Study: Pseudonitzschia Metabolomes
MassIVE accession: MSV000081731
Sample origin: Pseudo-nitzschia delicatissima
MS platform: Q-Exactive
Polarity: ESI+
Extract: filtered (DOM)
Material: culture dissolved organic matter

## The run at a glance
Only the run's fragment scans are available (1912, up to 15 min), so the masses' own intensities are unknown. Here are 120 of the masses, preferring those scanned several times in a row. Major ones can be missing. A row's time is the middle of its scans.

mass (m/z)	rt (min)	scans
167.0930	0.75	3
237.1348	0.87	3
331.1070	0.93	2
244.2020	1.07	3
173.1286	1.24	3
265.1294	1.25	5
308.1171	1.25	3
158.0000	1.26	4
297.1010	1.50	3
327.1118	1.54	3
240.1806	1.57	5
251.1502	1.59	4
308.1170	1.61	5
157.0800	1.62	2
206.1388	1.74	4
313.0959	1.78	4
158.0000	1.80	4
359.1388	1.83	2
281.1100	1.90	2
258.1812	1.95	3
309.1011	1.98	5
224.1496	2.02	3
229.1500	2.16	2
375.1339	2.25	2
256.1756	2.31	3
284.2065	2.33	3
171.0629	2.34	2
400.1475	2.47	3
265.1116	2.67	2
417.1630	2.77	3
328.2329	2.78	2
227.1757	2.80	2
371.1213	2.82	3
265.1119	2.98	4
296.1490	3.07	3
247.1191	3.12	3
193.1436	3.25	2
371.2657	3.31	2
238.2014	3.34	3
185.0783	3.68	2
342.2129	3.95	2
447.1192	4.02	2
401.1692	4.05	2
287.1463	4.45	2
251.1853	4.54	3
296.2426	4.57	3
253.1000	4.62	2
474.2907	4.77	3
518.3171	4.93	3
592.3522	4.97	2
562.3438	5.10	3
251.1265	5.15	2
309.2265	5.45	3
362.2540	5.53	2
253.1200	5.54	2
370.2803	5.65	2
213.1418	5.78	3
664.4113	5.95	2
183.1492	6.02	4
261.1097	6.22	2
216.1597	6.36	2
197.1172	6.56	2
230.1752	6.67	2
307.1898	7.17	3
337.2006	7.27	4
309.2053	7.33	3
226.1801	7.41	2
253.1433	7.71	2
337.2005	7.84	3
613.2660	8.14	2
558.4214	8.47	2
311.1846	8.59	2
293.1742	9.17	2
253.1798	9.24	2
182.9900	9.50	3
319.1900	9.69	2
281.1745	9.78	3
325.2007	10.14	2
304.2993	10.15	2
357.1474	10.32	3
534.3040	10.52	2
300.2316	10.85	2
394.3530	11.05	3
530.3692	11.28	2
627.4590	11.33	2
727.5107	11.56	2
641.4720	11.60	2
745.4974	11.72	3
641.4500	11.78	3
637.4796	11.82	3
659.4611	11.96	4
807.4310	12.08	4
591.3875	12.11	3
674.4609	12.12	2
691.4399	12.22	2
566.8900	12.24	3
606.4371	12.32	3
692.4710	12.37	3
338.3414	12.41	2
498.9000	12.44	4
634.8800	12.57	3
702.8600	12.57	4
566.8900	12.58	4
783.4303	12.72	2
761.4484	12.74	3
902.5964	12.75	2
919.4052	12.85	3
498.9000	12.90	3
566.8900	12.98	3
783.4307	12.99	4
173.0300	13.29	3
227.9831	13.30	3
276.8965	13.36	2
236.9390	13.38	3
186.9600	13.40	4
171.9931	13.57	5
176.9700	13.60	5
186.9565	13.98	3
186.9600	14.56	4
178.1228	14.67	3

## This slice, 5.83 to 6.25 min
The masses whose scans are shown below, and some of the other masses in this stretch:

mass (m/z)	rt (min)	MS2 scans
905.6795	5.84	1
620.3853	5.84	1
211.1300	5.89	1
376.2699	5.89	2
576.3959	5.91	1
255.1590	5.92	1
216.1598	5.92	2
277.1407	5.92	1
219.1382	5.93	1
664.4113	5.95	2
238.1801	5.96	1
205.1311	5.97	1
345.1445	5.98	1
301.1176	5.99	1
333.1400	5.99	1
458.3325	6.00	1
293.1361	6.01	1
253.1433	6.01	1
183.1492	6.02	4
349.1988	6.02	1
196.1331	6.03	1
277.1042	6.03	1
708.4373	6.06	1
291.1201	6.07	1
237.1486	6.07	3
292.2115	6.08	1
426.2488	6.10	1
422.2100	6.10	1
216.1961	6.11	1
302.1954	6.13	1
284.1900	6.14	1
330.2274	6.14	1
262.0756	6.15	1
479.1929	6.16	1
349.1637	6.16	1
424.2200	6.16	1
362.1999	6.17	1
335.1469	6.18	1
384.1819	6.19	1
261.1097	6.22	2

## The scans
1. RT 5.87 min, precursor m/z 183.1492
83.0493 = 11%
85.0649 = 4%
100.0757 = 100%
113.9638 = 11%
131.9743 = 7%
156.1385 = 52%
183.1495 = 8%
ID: C10H19N2O+; most likely C10H18N2O as [M+H]+. No structure assigned.
Peaks:
183.1495 C10H19N2O+ (precursor)
156.1385 C9H18NO+ (HCN lost)
100.0757 C5H10NO+ (C5H9N lost)
85.0649 C5H9O+ (C5H10N2 lost)
83.0493 C5H7O+

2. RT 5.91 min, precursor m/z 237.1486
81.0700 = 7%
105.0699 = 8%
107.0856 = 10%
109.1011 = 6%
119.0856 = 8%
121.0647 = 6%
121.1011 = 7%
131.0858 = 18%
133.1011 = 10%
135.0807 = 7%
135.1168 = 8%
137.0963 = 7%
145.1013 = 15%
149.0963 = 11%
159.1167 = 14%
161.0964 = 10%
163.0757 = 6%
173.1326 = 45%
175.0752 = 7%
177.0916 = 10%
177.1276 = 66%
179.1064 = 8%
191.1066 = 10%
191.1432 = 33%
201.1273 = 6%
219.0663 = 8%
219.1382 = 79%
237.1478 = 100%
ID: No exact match. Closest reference: parthenolide, C=C1C(=O)OC2C1CCC(C)=CCCC1(C)OC21 ([M+H]+ 249.1485), shifted by -12.0000 (-C). So [M+H]+ of C14H20O3. The scaffold is a hypothesis.
Peaks:
237.1478 C14H21O3+ (precursor)
219.1382 C14H19O2+ (H2O lost)
201.1273 C14H17O+ (2 H2O lost)
191.1432 C13H19O+ (CH2O2 lost)
191.1066 C12H15O2+ (C2H6O lost)
179.1064 C11H15O2+ (C3H6O lost)
177.1276 C12H17O+ (C2H4O2 lost)
177.0916 C11H13O2+ (C3H8O lost)
175.0752 C11H11O2+
173.1326 C13H17+ (CH2O2 + H2O lost)
163.0757 C10H11O2+ (C4H10O lost)
161.0964 C11H13O+ (C3H8O2 lost)
159.1167 C12H15+ (C2H6O3 lost)
149.0963 C10H13O+ (C4H8O2 lost)
145.1013 C11H13+ (C3H8O3 lost)
135.1168 C10H15+
135.0807 C9H11O+
133.1011 C10H13+
131.0858 C10H11+
121.1011 C9H13+
121.0647 C8H9O+
119.0856 C9H11+
109.1011 C8H13+
107.0856 C8H11+
105.0699 C8H9+
81.0700 C6H9+

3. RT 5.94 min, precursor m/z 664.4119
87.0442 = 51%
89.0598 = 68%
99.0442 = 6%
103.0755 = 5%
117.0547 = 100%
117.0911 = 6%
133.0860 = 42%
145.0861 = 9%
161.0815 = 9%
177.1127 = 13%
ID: C29H62NO15+; most likely C29H58O15 as [M+NH4]+. No structure assigned.
Peaks:
177.1127 C8H17O4+
161.0815 C7H13O4+
145.0861 C7H13O3+
133.0860 C6H13O3+
117.0911 C6H13O2+
117.0547 C5H9O3+
103.0755 C5H11O2+
99.0442 C5H7O2+
89.0598 C4H9O2+
87.0442 C4H7O2+
Ranked candidates for C29H58O15 [M+NH4]+:
CCOCCOCCOCCOCCOCCOCCOCCOCCOCCOCCOCCOCCOCC(=O)OC: 17%
CCOC(=O)CCOCCOCCOCCOCCOCCOCCOCCOCCOCCOCCOCCOCCO: 5%
other: 78%

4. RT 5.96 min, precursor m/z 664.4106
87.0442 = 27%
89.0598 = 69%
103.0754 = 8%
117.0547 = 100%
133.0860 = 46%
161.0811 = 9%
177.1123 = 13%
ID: C29H62NO15+; most likely C29H58O15 as [M+NH4]+. No structure assigned.
Peaks:
177.1123 C8H17O4+
161.0811 C7H13O4+
133.0860 C6H13O3+
117.0547 C5H9O3+
103.0754 C5H11O2+
89.0598 C4H9O2+
87.0442 C4H7O2+
Ranked candidates for C29H58O15 [M+NH4]+:
CCOCCOCCOCCOCCOCCOCCOCCOCCOCCOCCOCCOCCOCC(=O)OC: 17%
CCOC(=O)CCOCCOCCOCCOCCOCCOCCOCCOCCOCCOCCOCCOCCO: 5%
other: 78%

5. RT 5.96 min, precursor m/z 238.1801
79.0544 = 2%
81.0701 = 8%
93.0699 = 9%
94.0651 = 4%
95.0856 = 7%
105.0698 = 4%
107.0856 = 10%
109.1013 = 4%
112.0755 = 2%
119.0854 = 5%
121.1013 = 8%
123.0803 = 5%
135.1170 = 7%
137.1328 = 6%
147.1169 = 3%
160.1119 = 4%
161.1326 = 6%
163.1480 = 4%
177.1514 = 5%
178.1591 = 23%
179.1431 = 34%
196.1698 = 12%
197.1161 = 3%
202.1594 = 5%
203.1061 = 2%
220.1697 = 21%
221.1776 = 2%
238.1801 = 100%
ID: Ion formula C14H24NO2+; adduct and structure open.
Peaks:
238.1801 C14H24NO2+ (precursor)
220.1697 C14H22NO+ (H2O lost)
202.1594 C14H20N+ (2 H2O lost)
196.1698 C12H22NO+ (C2H2O lost)
179.1431 C12H19O+ (C2H5NO lost)
178.1591 C12H20N+ (C2H4O2 lost)
177.1514 C12H19N+•
163.1480 C12H19+ (C2H5NO2 lost)
161.1326 C12H17+ (C2H7NO2 lost)
160.1119 C11H14N+
147.1169 C11H15+ (C3H9NO2 lost)
137.1328 C10H17+
135.1170 C10H15+
123.0803 C8H11O+
121.1013 C9H13+
119.0854 C9H11+
112.0755 C6H10NO+
109.1013 C8H13+
107.0856 C8H11+
105.0698 C8H9+
95.0856 C7H11+
94.0651 C6H8N+
93.0699 C7H9+
81.0701 C6H9+
79.0544 C6H7+

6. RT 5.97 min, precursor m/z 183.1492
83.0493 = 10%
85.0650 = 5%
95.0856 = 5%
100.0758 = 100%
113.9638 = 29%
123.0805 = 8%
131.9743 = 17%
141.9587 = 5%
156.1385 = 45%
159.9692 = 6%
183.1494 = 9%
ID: C10H19N2O+; most likely C10H18N2O as [M+H]+. No structure assigned.
Peaks:
183.1494 C10H19N2O+ (precursor)
156.1385 C9H18NO+ (HCN lost)
123.0805 C8H11O+ (C2H8N2 lost)
100.0758 C5H10NO+ (C5H9N lost)
95.0856 C7H11+ (C3H8N2O lost)
85.0650 C5H9O+ (C5H10N2 lost)
83.0493 C5H7O+

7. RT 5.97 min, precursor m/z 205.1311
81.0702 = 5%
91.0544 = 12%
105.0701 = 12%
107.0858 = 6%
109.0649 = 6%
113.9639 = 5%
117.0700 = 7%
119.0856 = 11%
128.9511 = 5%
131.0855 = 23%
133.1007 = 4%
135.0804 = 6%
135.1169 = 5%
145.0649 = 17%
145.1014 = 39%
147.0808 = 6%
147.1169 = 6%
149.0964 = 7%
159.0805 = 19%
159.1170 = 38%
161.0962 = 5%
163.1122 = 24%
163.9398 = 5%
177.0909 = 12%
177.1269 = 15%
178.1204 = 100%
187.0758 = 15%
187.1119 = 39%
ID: Elutes with scan 1, and the two masses fit one molecule, C10H18N2O, as [M+H]+ there and [M+Na]+ here. From this scan alone: Mass differences fit HCN to 178.1204. Fragments with one fitting formula: 109.0649 C7H9O+, 107.0858 C8H11+. No formula scored well. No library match.

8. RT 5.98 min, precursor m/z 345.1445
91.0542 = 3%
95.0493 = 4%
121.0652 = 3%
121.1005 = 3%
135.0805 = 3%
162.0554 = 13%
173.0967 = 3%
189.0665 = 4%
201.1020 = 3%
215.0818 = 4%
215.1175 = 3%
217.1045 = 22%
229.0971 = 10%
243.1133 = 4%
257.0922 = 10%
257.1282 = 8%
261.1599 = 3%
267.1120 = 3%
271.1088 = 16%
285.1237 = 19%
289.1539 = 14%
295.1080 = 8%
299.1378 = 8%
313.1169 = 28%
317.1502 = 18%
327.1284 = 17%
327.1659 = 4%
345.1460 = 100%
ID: C18H21N2O5+; most likely C18H20N2O5 as [M+H]+. No structure assigned.
Peaks:
345.1460 C18H21N2O5+ (precursor)
317.1502 C17H21N2O4+ (CO lost)
295.1080 C17H15N2O3+
289.1539 C16H21N2O3+ (C2O2 lost)
285.1237 C16H17N2O3+ (C2H4O2 lost)
271.1088 C15H15N2O3+ (C3H6O2 lost)
267.1120 C16H15N2O2+ (C2H6O3 lost)
261.1599 C15H21N2O2+ (C3O3 lost)
257.1282 C15H17N2O2+ (C3H4O3 lost)
257.0922 C14H13N2O3+ (C4H8O2 lost)
243.1133 C14H15N2O2+
229.0971 C13H13N2O2+
215.1175 C13H15N2O+
215.0818 C12H11N2O2+
201.1020 C12H13N2O+
189.0665 C10H9N2O2+
173.0967 C12H13O+
162.0554 C9H8NO2+
135.0805 C9H11O+
121.1005 C9H13+
121.0652 C8H9O+
95.0493 C6H7O+
91.0542 C7H7+

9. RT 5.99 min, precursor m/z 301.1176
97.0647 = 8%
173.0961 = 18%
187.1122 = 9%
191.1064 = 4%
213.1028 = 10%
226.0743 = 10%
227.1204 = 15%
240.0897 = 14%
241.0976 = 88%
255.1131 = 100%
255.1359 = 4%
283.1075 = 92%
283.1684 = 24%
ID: C16H17N2O4+; most likely C16H16N2O4 as [M+H]+. No structure assigned.
Peaks:
283.1075 C16H15N2O3+ (H2O lost)
255.1131 C15H15N2O2+ (CH2O2 lost)
241.0976 C14H13N2O2+ (C2H4O2 lost)
240.0897 C14H12N2O2+•
213.1028 C13H13N2O+ (C3H4O3 lost)
191.1064 C12H15O2+
187.1122 C13H15O+
173.0961 C12H13O+
97.0647 C6H9O+
Ranked candidates for C16H16N2O4 [M+H]+:
C=CC1=C(C)C(=CC2=C(C)C(=CCC(=O)O)C(=O)N2)NC1=O (in silico): 5%
C=CC1=C(C)C(=O)NC1=CC1=C(C)C(=CCC(=O)O)C(=O)N1 (in silico): 5%
other: 90%

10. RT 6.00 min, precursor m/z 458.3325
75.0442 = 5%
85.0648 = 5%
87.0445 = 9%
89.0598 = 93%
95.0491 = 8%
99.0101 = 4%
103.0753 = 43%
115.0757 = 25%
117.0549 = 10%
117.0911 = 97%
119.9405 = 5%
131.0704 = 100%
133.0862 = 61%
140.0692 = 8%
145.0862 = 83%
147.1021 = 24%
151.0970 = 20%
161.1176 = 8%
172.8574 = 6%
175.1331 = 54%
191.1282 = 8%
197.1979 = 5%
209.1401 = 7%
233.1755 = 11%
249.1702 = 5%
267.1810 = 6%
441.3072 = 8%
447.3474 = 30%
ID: C21H48NO9+; most likely C21H44O9 as [M+NH4]+. No structure assigned. Class: Organooxygen compounds.
Peaks:
441.3072 C21H45O9+ (NH3 lost)
267.1810 C12H27O6+
249.1702 C12H25O5+
233.1755 C12H25O4+
191.1282 C9H19O4+
175.1331 C9H19O3+
161.1176 C8H17O3+
151.0970 C6H15O4+
147.1021 C7H15O3+
145.0862 C7H13O3+
133.0862 C6H13O3+
131.0704 C6H11O3+
117.0911 C6H13O2+
117.0549 C5H9O3+
115.0757 C6H11O2+
103.0753 C5H11O2+
95.0491 C6H7O+
89.0598 C4H9O2+
87.0445 C4H7O2+
85.0648 C5H9O+
75.0442 C3H7O2+

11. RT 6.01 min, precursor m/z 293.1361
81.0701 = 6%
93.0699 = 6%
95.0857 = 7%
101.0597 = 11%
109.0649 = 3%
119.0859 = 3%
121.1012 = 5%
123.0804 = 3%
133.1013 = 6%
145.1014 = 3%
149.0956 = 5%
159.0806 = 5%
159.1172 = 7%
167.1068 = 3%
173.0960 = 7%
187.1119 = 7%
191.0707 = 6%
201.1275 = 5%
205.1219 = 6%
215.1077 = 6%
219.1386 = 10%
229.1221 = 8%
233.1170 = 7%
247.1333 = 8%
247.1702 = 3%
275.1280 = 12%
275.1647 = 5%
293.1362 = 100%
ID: Tentative composition C14H22NaO5+. This scan alone may not settle the call.
Peaks:
293.1362 C14H22NaO5+ (precursor)
233.1170 C14H17O3+
219.1386 C14H19O2+
215.1077 C14H15O2+
205.1219 C13H17O2+
201.1275 C14H17O+
191.0707 C11H11O3+
187.1119 C13H15O+
173.0960 C12H13O+
167.1068 C10H15O2+
159.1172 C12H15+
159.0806 C11H11O+
149.0956 C10H13O+
145.1014 C11H13+
133.1013 C10H13+
123.0804 C8H11O+
121.1012 C9H13+
119.0859 C9H11+
109.0649 C7H9O+
101.0597 C5H9O2+
95.0857 C7H11+
93.0699 C7H9+
81.0701 C6H9+

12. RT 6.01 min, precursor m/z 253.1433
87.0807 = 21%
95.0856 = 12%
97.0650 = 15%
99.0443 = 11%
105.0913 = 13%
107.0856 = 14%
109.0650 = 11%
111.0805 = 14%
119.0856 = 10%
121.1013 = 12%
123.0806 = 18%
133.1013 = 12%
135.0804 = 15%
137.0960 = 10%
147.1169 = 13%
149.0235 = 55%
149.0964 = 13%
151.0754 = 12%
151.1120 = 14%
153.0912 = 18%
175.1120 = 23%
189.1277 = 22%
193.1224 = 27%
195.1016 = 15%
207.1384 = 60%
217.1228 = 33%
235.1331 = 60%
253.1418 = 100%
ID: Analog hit: artemisinin | CC1CCC2C(C)C(=O)OC3OC4(C)CCC1C32OO4 | [M+H-H2O]+ | delta -12.0000 | -C. Ion formula C14H21O4+. The formula is firmer than the structure.
Peaks:
253.1418 C14H21O4+ (precursor)
235.1331 C14H19O3+ (H2O lost)
217.1228 C14H17O2+ (2 H2O lost)
207.1384 C13H19O2+ (CH2O2 lost)
195.1016 C11H15O3+ (C3H6O lost)
193.1224 C12H17O2+ (C2H4O2 lost)
189.1277 C13H17O+ (CH2O2 + H2O lost)
175.1120 C12H15O+ (C2H6O3 lost)
153.0912 C9H13O2+
151.1120 C10H15O+
151.0754 C9H11O2+
149.0964 C10H13O+
147.1169 C11H15+
137.0960 C9H13O+
135.0804 C9H11O+
133.1013 C10H13+
123.0806 C8H11O+
121.1013 C9H13+
119.0856 C9H11+
111.0805 C7H11O+
109.0650 C7H9O+
107.0856 C8H11+
99.0443 C5H7O2+
97.0650 C6H9O+
95.0856 C7H11+

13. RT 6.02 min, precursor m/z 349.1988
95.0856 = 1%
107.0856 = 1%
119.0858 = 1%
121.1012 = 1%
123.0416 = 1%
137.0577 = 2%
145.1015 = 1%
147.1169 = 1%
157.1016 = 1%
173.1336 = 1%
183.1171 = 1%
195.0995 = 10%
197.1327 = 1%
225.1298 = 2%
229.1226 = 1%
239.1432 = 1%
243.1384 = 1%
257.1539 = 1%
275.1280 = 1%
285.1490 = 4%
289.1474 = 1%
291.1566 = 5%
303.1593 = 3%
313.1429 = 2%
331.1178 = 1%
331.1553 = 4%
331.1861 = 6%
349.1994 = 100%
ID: Ion formula C18H30NaO5+; adduct and structure open.
Peaks:
349.1994 C18H30NaO5+ (precursor)
291.1566 C15H24NaO4+ (C3H6O lost)
257.1539 C17H21O2+
243.1384 C16H19O2+
239.1432 C17H19O+
229.1226 C15H17O2+
197.1327 C15H17+
195.0995 C9H16NaO3+
183.1171 C14H15+
173.1336 C13H17+
157.1016 C12H13+
147.1169 C11H15+
145.1015 C11H13+
137.0577 C6H10NaO2+
123.0416 C5H8NaO2+
121.1012 C9H13+
119.0858 C9H11+
107.0856 C8H11+
95.0856 C7H11+

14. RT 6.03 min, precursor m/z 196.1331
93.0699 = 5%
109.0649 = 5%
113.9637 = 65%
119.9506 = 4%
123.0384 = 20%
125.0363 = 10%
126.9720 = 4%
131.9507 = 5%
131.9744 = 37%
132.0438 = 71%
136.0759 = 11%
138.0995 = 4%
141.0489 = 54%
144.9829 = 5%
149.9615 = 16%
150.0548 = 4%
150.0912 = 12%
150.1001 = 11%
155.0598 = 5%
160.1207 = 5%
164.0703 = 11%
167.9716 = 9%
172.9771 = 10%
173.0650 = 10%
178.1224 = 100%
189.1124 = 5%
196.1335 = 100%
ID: Tentative composition C11H18NO2+. May be an in-source fragment. Much of the strong signal is not assigned to this ion.

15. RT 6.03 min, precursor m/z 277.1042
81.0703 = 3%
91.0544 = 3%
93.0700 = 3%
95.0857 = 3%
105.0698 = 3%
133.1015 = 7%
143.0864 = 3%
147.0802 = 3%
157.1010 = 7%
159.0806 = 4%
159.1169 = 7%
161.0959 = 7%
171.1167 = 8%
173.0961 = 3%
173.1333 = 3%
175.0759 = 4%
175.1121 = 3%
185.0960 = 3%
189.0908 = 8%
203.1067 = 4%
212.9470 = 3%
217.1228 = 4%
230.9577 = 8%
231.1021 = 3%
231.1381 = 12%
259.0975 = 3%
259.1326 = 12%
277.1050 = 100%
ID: C13H18NaO5+; most likely C13H18O5 as [M+Na]+. No structure assigned. This scan alone may not settle the call.
Peaks:
277.1050 C13H18NaO5+ (precursor)
203.1067 C13H15O2+
189.0908 C12H13O2+
185.0960 C13H13O+
175.1121 C12H15O+
175.0759 C11H11O2+
173.0961 C12H13O+
161.0959 C11H13O+
159.1169 C12H15+
159.0806 C11H11O+
157.1010 C12H13+
147.0802 C10H11O+
143.0864 C11H11+
133.1015 C10H13+
105.0698 C8H9+
95.0857 C7H11+
93.0700 C7H9+
91.0544 C7H7+
81.0703 C6H9+

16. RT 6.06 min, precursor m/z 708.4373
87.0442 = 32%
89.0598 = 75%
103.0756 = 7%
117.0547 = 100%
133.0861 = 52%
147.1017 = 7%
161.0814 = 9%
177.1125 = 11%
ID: C31H66NO16+; most likely C31H62O16 as [M+NH4]+. No structure assigned.
Peaks:
177.1125 C8H17O4+
161.0814 C7H13O4+
147.1017 C7H15O3+
133.0861 C6H13O3+
117.0547 C5H9O3+
103.0756 C5H11O2+
89.0598 C4H9O2+
87.0442 C4H7O2+
Ranked candidates for C31H62O16 [M+NH4]+:
CCOCCOCCOCCOCCOCCOCCOCCOCCOCCOCCOCCOCCOCCOCC(=O)OC (in silico): 7%
CCOC(=O)CCOCCOCCOCCOCCOCCOCCOCCOCCOCCOCCOCCOCCOCCO (in silico): 6%
OCCOCCOCCOCCOCCOCCOCCOCCOCCOCCOCCOCCOCCOCCOCC1CO1: 3%
other: 84%

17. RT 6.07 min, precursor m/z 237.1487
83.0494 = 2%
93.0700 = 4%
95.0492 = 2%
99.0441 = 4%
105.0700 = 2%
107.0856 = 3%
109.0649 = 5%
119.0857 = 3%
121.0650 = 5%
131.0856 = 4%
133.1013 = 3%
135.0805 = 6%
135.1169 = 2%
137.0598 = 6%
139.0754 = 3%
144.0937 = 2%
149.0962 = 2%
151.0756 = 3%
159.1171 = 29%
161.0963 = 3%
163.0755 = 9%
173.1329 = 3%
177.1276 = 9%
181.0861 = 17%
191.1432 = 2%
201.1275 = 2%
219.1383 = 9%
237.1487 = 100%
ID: Ion formula C14H21O3+; adduct and structure open.
Peaks:
237.1487 C14H21O3+ (precursor)
219.1383 C14H19O2+ (H2O lost)
201.1275 C14H17O+ (2 H2O lost)
191.1432 C13H19O+ (CH2O2 lost)
181.0861 C10H13O3+ (C4H8 lost)
177.1276 C12H17O+ (C2H4O2 lost)
173.1329 C13H17+ (CH2O2 + H2O lost)
163.0755 C10H11O2+ (C4H10O lost)
161.0963 C11H13O+ (C3H8O2 lost)
159.1171 C12H15+ (C2H6O3 lost)
151.0756 C9H11O2+ (C5H10O lost)
149.0962 C10H13O+ (C4H8O2 lost)
139.0754 C8H11O2+ (C6H10O lost)
137.0598 C8H9O2+
135.1169 C10H15+
135.0805 C9H11O+
133.1013 C10H13+
131.0856 C10H11+
121.0650 C8H9O+
119.0857 C9H11+
109.0649 C7H9O+
107.0856 C8H11+
105.0700 C8H9+
99.0441 C5H7O2+
95.0492 C6H7O+
93.0700 C7H9+
83.0494 C5H7O+

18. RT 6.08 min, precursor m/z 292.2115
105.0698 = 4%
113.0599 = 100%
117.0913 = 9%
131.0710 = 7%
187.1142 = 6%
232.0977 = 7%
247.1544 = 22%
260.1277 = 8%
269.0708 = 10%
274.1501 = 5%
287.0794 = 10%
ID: C14H30NO5+; most likely C14H26O5 as [M+NH4]+. No structure assigned.
Peaks:
247.1544 C12H23O5+ (C2H7N lost)
131.0710 C6H11O3+
117.0913 C6H13O2+
113.0599 C6H9O2+
105.0698 C8H9+

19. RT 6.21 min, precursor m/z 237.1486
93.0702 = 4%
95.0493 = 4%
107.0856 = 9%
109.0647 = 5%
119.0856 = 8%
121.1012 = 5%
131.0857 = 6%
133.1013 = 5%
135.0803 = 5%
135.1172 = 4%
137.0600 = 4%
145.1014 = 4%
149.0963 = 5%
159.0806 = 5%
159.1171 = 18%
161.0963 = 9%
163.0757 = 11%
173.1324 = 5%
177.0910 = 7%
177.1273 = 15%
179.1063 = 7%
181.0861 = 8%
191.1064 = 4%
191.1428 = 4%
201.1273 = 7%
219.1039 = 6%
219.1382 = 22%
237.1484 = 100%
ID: C14H21O3+; most likely C14H20O3 as [M+H]+. No structure assigned.
Peaks:
237.1484 C14H21O3+ (precursor)
219.1382 C14H19O2+ (H2O lost)
201.1273 C14H17O+ (2 H2O lost)
191.1428 C13H19O+ (CH2O2 lost)
191.1064 C12H15O2+ (C2H6O lost)
181.0861 C10H13O3+ (C4H8 lost)
179.1063 C11H15O2+ (C3H6O lost)
177.1273 C12H17O+ (C2H4O2 lost)
177.0910 C11H13O2+ (C3H8O lost)
173.1324 C13H17+ (CH2O2 + H2O lost)
163.0757 C10H11O2+ (C4H10O lost)
161.0963 C11H13O+ (C3H8O2 lost)
159.1171 C12H15+ (C2H6O3 lost)
159.0806 C11H11O+
149.0963 C10H13O+ (C4H8O2 lost)
145.1014 C11H13+ (C3H8O3 lost)
137.0600 C8H9O2+
135.1172 C10H15+
135.0803 C9H11O+
133.1013 C10H13+
131.0857 C10H11+
121.1012 C9H13+
119.0856 C9H11+
109.0647 C7H9O+
107.0856 C8H11+
95.0493 C6H7O+
93.0702 C7H9+

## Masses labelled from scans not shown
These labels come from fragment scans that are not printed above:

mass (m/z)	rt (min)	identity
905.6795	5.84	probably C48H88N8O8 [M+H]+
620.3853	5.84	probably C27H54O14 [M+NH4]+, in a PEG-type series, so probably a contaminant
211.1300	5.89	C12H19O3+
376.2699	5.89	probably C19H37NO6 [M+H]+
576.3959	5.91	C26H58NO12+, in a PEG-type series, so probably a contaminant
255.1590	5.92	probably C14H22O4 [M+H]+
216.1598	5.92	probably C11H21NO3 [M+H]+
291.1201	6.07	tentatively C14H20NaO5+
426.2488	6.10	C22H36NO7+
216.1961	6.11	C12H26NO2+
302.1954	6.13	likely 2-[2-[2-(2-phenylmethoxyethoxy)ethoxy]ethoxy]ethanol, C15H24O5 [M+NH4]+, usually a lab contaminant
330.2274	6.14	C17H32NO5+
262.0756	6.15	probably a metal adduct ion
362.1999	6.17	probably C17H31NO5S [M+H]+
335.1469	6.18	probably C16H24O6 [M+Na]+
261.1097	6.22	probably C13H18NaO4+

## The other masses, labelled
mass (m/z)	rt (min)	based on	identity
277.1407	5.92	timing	probably [M+Na]+ of the molecule that gives 255.1590 (C14H22O4)
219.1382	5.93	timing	probably [M+H-2H2O]+ of the molecule that gives 255.1590 (C14H22O4)
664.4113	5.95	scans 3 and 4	probably C29H58O15 [M+NH4]+, in a PEG-type series, so probably a contaminant
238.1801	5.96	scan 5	C14H24NO2+
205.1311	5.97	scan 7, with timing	probably [M+Na]+ of the molecule that gives 183.1492 (C10H18N2O)
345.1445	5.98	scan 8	probably C18H20N2O5 [M+H]+
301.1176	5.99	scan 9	probably C16H16N2O4 [M+H]+
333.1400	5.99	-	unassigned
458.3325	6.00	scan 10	probably C21H44O9 [M+NH4]+
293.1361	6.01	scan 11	tentatively C14H22NaO5+
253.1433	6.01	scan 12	C14H21O4+
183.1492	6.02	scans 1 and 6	probably C10H18N2O [M+H]+
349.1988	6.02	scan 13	C18H30NaO5+
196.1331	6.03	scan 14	tentatively C11H18NO2+ (the spectrum may be mixed)
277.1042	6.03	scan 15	probably C13H18O5 [M+Na]+
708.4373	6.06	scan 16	probably C31H62O16 [M+NH4]+, in a PEG-type series, so probably a contaminant
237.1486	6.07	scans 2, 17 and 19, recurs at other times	probably C14H20O3 [M+H]+ (perhaps background, or a peak's tail)
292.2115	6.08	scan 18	probably C14H26O5 [M+NH4]+
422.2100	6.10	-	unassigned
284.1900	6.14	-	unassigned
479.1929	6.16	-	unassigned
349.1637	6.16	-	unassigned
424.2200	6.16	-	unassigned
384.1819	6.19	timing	probably [M+Na]+ of the molecule that gives 362.1999 (C17H31NO5S)

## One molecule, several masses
- At 5.92 min, 3 masses probably come from one molecule, C14H22O4: 255.1590 [M+H]+, 277.1407 [M+Na]+ and 219.1382 [M+H-2H2O]+.
- At 6.02 min, 2 masses probably come from one molecule, C10H18N2O: 183.1492 [M+H]+ and 205.1311 [M+Na]+.
- At 6.17 min, 2 masses probably come from one molecule, C17H31NO5S: 362.1999 [M+H]+ and 384.1819 [M+Na]+.